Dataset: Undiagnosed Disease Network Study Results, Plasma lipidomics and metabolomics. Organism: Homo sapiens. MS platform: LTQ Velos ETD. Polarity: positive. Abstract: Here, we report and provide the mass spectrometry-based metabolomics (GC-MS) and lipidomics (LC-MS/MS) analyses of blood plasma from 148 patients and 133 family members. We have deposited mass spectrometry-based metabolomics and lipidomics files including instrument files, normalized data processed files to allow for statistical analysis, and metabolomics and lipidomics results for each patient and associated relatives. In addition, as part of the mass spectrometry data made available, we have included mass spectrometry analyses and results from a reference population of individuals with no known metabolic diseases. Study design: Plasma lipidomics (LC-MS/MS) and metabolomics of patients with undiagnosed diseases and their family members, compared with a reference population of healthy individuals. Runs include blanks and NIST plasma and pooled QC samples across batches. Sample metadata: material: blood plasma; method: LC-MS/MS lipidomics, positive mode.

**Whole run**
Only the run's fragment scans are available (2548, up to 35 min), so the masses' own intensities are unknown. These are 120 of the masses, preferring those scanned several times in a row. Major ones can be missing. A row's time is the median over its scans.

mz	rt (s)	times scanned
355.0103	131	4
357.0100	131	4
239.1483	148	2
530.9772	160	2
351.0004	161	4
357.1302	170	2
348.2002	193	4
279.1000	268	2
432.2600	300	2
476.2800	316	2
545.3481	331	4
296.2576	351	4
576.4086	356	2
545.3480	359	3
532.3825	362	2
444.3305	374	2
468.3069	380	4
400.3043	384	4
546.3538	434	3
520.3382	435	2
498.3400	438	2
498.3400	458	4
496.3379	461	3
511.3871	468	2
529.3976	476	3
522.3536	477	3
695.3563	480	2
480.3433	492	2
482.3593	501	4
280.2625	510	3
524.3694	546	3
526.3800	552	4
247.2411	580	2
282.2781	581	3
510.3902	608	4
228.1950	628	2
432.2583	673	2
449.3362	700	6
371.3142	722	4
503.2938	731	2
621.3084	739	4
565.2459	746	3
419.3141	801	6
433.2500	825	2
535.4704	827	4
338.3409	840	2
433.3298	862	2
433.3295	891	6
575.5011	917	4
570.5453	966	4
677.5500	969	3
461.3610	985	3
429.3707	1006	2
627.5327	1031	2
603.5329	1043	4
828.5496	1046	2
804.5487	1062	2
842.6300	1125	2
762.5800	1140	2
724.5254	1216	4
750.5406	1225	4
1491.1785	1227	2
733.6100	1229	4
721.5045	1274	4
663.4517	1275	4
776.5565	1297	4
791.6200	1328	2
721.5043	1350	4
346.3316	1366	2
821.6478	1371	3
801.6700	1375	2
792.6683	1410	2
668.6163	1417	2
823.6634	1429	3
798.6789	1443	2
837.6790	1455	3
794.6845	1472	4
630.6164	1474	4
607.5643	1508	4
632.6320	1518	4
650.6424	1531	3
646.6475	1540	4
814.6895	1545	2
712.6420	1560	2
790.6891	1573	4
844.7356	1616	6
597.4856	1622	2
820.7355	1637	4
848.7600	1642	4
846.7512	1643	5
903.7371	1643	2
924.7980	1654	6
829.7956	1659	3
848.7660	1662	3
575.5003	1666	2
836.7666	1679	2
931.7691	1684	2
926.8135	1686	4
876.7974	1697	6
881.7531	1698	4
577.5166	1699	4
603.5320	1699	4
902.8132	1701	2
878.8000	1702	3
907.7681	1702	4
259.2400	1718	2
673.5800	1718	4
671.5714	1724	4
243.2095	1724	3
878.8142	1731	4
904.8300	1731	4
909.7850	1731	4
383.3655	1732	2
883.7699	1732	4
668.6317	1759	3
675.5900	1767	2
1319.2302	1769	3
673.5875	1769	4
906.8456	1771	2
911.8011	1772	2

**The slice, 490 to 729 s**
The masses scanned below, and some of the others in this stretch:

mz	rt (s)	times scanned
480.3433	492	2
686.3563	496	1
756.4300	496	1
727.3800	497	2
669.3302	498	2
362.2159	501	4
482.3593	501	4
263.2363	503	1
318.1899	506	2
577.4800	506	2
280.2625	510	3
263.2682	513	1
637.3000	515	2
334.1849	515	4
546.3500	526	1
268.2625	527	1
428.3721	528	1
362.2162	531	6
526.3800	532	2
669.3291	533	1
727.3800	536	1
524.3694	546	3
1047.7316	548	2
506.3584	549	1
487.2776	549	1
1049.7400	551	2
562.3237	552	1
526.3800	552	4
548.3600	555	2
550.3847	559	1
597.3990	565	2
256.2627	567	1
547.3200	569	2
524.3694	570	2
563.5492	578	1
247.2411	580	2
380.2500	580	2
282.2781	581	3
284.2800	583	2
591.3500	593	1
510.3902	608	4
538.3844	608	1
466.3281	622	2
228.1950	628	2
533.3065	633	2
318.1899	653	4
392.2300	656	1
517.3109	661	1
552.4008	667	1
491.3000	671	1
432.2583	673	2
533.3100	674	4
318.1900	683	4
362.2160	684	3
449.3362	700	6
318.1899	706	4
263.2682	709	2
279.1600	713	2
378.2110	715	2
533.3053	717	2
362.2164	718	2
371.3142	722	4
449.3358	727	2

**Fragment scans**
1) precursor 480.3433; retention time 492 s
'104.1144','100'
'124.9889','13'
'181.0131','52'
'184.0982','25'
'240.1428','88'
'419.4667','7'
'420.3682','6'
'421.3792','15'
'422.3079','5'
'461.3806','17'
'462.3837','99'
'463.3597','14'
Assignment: Best ion formula, uncertain: C24H51NO6P+. A better scan would help confirm this.

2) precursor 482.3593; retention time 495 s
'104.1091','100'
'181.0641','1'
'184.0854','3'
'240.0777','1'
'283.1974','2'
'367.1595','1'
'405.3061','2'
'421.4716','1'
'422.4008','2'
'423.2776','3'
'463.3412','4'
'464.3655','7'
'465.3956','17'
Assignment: Composition C24H53NO6P+; not identified further. A better scan would help confirm this. Much of the strong signal is not assigned to this ion.

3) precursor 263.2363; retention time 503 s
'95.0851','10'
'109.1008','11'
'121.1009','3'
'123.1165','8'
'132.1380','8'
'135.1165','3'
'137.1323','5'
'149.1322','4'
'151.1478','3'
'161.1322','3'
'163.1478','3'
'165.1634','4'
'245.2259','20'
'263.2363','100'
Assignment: Likely formula C18H32O2 ([M+H-H2O]+, ion C18H31O+).
Peaks: 95.0851: C7H11+; 109.1008: C8H13+; 121.1009: C9H13+; 123.1165: C9H15+; 135.1165: C10H15+; 137.1323: C10H17+; 149.1322: C11H17+; 151.1478: C11H19+; 161.1322: C12H17+; 163.1478: C12H19+; 165.1634: C12H21+; 245.2259: C18H29+; 263.2363: precursor

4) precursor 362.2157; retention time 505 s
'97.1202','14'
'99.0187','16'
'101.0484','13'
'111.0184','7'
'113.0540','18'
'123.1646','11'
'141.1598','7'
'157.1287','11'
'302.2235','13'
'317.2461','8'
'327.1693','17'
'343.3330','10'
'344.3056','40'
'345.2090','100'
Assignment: Composition C17H32NO7+; not identified further. A better scan would help confirm this. Much of the strong signal is not assigned to this ion.

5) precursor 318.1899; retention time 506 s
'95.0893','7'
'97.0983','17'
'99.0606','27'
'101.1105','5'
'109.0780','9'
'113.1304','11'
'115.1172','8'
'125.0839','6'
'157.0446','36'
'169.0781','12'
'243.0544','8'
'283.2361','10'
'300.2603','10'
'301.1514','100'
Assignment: Composition C15H28NO6+; not identified further. A better scan would help confirm this. Much of the strong signal is not assigned to this ion.

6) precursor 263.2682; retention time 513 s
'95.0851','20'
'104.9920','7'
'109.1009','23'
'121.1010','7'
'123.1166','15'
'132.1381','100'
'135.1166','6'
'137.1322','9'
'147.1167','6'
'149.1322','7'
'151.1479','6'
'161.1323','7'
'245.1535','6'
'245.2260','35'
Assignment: Best ion formula, uncertain: C14H35N2O2+.
Peaks: 95.0851: C7H11+; 109.1009: C8H13+; 121.1010: C9H13+; 123.1166: C9H15+; 132.1381: C7H18NO+; 135.1166: C10H15+; 137.1322: C10H17+

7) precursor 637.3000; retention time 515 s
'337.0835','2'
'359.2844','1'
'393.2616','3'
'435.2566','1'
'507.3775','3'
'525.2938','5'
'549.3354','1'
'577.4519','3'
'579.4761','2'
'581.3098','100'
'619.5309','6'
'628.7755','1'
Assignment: Best ion formula, uncertain: C33H51O8P2+. A better scan would help confirm this.

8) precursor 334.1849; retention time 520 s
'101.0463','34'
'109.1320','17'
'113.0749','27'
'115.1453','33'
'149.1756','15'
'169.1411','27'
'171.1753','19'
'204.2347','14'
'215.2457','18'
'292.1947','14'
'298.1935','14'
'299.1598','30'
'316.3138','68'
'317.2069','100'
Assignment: Composition C15H28NO7+; not identified further. A better scan would help confirm this. Much of the strong signal is not assigned to this ion.

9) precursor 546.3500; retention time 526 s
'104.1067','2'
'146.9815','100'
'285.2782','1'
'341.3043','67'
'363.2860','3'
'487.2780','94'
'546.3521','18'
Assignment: Probably LPC 18:0, C26H54NO7P, as [M+Na]+.
Peaks: 146.9815: C2H5NaO4P+; 341.3043: C21H41O3+; 487.2780: C23H45NaO7P+; 546.3521: precursor

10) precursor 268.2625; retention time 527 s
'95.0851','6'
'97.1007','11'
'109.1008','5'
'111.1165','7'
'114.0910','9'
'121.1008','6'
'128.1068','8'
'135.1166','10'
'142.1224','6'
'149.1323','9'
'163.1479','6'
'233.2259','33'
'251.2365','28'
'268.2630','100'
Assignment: Probably FA 17:1 amide, C17H33NO, as [M+H]+.
Peaks: 95.0851: C7H11+; 97.1007: C7H13+; 109.1008: C8H13+; 111.1165: C8H15+; 114.0910: C6H12NO+; 121.1008: C9H13+; 128.1068: C7H14NO+; 135.1166: C10H15+; 142.1224: C8H16NO+; 233.2259: C17H29+; 251.2365: C17H31O+; 268.2630: precursor

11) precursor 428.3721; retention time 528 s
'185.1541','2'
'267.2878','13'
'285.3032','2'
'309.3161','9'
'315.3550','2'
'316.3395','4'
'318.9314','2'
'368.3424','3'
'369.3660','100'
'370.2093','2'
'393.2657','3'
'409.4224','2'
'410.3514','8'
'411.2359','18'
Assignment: Best ion formula, uncertain: C25H50NO4+.

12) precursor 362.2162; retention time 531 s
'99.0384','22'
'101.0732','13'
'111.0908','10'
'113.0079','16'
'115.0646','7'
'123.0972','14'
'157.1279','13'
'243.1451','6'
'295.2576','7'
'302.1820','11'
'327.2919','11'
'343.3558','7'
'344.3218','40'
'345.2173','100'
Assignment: Composition C17H32NO7+; not identified further. A better scan would help confirm this.

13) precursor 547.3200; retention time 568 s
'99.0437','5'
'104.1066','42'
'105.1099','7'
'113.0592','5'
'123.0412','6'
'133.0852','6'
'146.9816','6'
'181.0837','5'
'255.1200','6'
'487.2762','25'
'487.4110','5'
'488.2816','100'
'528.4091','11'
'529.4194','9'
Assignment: By mass alone: 133.0852 C6H13O3+, 113.0592 C6H9O2+, 104.1066 C5H14NO+, 99.0437 C5H7O2+.

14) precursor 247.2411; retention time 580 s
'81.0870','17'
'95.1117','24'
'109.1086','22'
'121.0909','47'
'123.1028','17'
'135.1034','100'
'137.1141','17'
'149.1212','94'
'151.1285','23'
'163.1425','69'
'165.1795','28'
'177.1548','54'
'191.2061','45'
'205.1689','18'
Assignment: Composition C18H31+; not identified further. A better scan would help confirm this. Much of the strong signal is not assigned to this ion.

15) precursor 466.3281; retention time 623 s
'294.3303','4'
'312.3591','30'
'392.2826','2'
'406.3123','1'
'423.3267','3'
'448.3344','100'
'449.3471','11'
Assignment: Composition C23H49NO6P+; not identified further. A better scan would help confirm this. Much of the strong signal is not assigned to this ion.

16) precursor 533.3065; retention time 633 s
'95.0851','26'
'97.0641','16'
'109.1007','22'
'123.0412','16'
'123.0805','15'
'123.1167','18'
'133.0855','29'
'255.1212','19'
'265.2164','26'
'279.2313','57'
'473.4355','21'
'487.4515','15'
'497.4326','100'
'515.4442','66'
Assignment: By mass alone: 133.0855 C6H13O3+, 123.1167 C9H15+, 123.0805 C8H11O+, 109.1007 C8H13+, 97.0641 C6H9O+, 95.0851 C7H11+.

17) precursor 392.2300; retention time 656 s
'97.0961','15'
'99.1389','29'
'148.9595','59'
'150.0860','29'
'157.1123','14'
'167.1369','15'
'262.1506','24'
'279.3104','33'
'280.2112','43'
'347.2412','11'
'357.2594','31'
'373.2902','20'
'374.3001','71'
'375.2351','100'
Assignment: Not annotated.

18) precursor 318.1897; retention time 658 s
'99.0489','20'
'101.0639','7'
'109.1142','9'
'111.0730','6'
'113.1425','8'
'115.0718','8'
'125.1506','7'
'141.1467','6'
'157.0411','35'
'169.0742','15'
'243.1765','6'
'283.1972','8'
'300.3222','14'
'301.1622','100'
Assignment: Best ion formula, uncertain: C15H28NO6+. A better scan would help confirm this.

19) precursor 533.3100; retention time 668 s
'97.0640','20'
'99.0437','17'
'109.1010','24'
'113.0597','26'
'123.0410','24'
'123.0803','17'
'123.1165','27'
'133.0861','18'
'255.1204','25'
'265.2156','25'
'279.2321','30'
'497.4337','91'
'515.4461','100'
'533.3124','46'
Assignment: By mass alone: 133.0861 C6H13O3+, 123.1165 C9H15+, 123.0803 C8H11O+, 113.0597 C6H9O2+, 109.1010 C8H13+, 99.0437 C5H7O2+.

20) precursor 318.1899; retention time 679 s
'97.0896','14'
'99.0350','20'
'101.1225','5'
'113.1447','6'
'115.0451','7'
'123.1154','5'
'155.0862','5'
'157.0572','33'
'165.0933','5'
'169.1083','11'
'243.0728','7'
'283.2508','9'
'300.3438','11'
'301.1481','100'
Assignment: Composition C15H28NO6+; not identified further. A better scan would help confirm this. Much of the strong signal is not assigned to this ion.

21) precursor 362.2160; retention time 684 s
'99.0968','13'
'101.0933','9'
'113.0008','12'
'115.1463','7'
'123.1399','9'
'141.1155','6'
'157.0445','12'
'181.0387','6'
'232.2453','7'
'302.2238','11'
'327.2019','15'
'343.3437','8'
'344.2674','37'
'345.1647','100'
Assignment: Composition C17H32NO7+; not identified further. A better scan would help confirm this. Much of the strong signal is not assigned to this ion.

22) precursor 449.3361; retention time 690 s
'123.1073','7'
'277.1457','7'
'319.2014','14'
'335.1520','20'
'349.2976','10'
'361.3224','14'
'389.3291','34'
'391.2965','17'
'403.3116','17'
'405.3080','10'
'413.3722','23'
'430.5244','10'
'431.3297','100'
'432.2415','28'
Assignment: Best ion formula, uncertain: C26H45N2O4+. A better scan would help confirm this.

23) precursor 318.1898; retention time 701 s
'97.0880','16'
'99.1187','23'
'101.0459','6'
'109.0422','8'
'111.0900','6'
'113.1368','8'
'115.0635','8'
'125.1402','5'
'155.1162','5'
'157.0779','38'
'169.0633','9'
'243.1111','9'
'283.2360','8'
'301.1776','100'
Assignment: Composition C15H28NO6+; not identified further. A better scan would help confirm this. Much of the strong signal is not assigned to this ion.

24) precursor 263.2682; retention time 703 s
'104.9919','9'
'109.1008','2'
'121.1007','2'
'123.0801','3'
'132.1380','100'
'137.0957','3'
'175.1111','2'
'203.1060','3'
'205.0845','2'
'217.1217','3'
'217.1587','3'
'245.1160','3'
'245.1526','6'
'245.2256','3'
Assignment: Best ion formula, uncertain: C14H35N2O2+.
Peaks: 132.1380: C7H18NO+

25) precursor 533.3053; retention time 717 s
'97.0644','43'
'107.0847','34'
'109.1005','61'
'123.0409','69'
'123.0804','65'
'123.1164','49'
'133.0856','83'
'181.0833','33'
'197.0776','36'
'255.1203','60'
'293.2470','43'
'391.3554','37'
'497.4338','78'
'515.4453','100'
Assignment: By mass alone: 133.0856 C6H13O3+, 123.1164 C9H15+, 123.0804 C8H11O+, 109.1005 C8H13+, 107.0847 C8H11+, 97.0644 C6H9O+.

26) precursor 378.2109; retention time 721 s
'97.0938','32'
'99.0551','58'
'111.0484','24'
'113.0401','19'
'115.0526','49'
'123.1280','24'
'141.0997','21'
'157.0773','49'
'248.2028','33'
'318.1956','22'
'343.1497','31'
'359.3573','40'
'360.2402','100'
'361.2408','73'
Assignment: By mass alone: 99.0551 C4H7N2O+.

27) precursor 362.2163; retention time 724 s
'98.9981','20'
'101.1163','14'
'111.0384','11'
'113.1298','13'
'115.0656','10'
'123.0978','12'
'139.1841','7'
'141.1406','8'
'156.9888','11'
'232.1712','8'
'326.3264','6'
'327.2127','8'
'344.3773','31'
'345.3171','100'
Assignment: Composition C17H32NO7+; not identified further. A better scan would help confirm this. Much of the strong signal is not assigned to this ion.

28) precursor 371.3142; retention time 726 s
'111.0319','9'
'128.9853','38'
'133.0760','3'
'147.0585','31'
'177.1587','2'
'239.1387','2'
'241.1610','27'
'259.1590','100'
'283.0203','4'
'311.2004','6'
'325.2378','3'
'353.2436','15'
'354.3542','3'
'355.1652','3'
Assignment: Composition C22H43O4+; not identified further. A better scan would help confirm this. Much of the strong signal is not assigned to this ion.

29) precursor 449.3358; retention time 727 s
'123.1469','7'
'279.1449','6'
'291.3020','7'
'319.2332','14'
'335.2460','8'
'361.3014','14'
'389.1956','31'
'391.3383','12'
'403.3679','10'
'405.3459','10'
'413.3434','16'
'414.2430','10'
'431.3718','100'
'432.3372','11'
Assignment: Best ion formula, uncertain: C26H45N2O4+. A better scan would help confirm this. Much of the strong signal is not assigned to this ion.

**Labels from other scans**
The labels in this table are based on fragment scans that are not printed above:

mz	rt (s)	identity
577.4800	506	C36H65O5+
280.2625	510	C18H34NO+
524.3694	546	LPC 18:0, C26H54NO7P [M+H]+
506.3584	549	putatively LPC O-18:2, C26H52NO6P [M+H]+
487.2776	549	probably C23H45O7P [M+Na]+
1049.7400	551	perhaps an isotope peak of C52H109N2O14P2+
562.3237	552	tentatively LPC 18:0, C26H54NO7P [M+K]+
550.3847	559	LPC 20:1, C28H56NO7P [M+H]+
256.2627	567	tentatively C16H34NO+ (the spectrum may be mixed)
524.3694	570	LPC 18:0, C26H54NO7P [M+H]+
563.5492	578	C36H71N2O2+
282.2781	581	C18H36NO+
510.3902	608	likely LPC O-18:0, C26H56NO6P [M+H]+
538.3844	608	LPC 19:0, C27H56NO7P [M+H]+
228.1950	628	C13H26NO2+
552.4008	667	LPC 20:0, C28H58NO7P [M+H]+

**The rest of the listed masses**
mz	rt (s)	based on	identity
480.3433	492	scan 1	tentatively C24H51NO6P+
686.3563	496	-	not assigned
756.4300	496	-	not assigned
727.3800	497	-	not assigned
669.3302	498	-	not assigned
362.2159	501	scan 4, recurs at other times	probably C17H32NO7+ (the spectrum may be mixed) (perhaps background, or a peak's tail)
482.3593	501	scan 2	probably C24H53NO6P+ (the spectrum may be mixed)
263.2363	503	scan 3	probably C18H32O2 [M+H-H2O]+
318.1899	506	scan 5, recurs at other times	probably C15H28NO6+ (the spectrum may be mixed) (perhaps background, or a peak's tail)
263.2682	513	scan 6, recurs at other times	tentatively C14H35N2O2+ (perhaps background, or a peak's tail)
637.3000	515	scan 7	tentatively C33H51O8P2+
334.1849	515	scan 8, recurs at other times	probably C15H28NO7+ (the spectrum may be mixed) (perhaps background, or a peak's tail)
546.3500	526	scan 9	likely LPC 18:0, C26H54NO7P [M+Na]+
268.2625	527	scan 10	likely FA 17:1 amide, C17H33NO [M+H]+, usually a lab contaminant
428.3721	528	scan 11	tentatively C25H50NO4+
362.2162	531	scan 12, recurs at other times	probably C17H32NO7+ (perhaps background, or a peak's tail)
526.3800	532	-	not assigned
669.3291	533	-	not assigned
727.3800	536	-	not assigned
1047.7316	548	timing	probably [2M+H]+ of the molecule that gives 524.3694 (LPC 18:0)
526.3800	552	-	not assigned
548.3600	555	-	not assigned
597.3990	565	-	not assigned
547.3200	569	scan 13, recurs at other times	not assigned (perhaps background, or a peak's tail)
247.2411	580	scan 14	probably C18H31+ (the spectrum may be mixed)
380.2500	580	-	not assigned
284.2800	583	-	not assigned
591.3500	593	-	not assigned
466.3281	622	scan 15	probably C23H49NO6P+ (the spectrum may be mixed)
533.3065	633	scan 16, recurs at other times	not assigned (perhaps background, or a peak's tail)
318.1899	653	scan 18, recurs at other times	tentatively C15H28NO6+ (perhaps background, or a peak's tail)
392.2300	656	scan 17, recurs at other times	not assigned (perhaps background, or a peak's tail)
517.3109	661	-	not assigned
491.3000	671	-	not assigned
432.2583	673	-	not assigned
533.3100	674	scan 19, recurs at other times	not assigned (perhaps background, or a peak's tail)
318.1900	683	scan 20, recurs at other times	probably C15H28NO6+ (the spectrum may be mixed) (perhaps background, or a peak's tail)
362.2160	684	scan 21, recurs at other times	probably C17H32NO7+ (the spectrum may be mixed) (perhaps background, or a peak's tail)
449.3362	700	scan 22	tentatively C26H45N2O4+
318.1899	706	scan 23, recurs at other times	probably C15H28NO6+ (the spectrum may be mixed) (perhaps background, or a peak's tail)
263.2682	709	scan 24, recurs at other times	tentatively C14H35N2O2+ (perhaps background, or a peak's tail)
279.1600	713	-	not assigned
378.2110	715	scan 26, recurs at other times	not assigned (perhaps background, or a peak's tail)
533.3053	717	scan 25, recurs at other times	not assigned (perhaps background, or a peak's tail)
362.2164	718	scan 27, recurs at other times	probably C17H32NO7+ (the spectrum may be mixed) (perhaps background, or a peak's tail)
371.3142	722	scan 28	probably C22H43O4+ (the spectrum may be mixed)
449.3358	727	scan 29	tentatively C26H45N2O4+ (the spectrum may be mixed)

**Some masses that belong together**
- At 546 s, 2 masses probably come from one molecule, LPC 18:0 (C26H54NO7P): 524.3694 [M+H]+ and 1047.7316 [2M+H]+.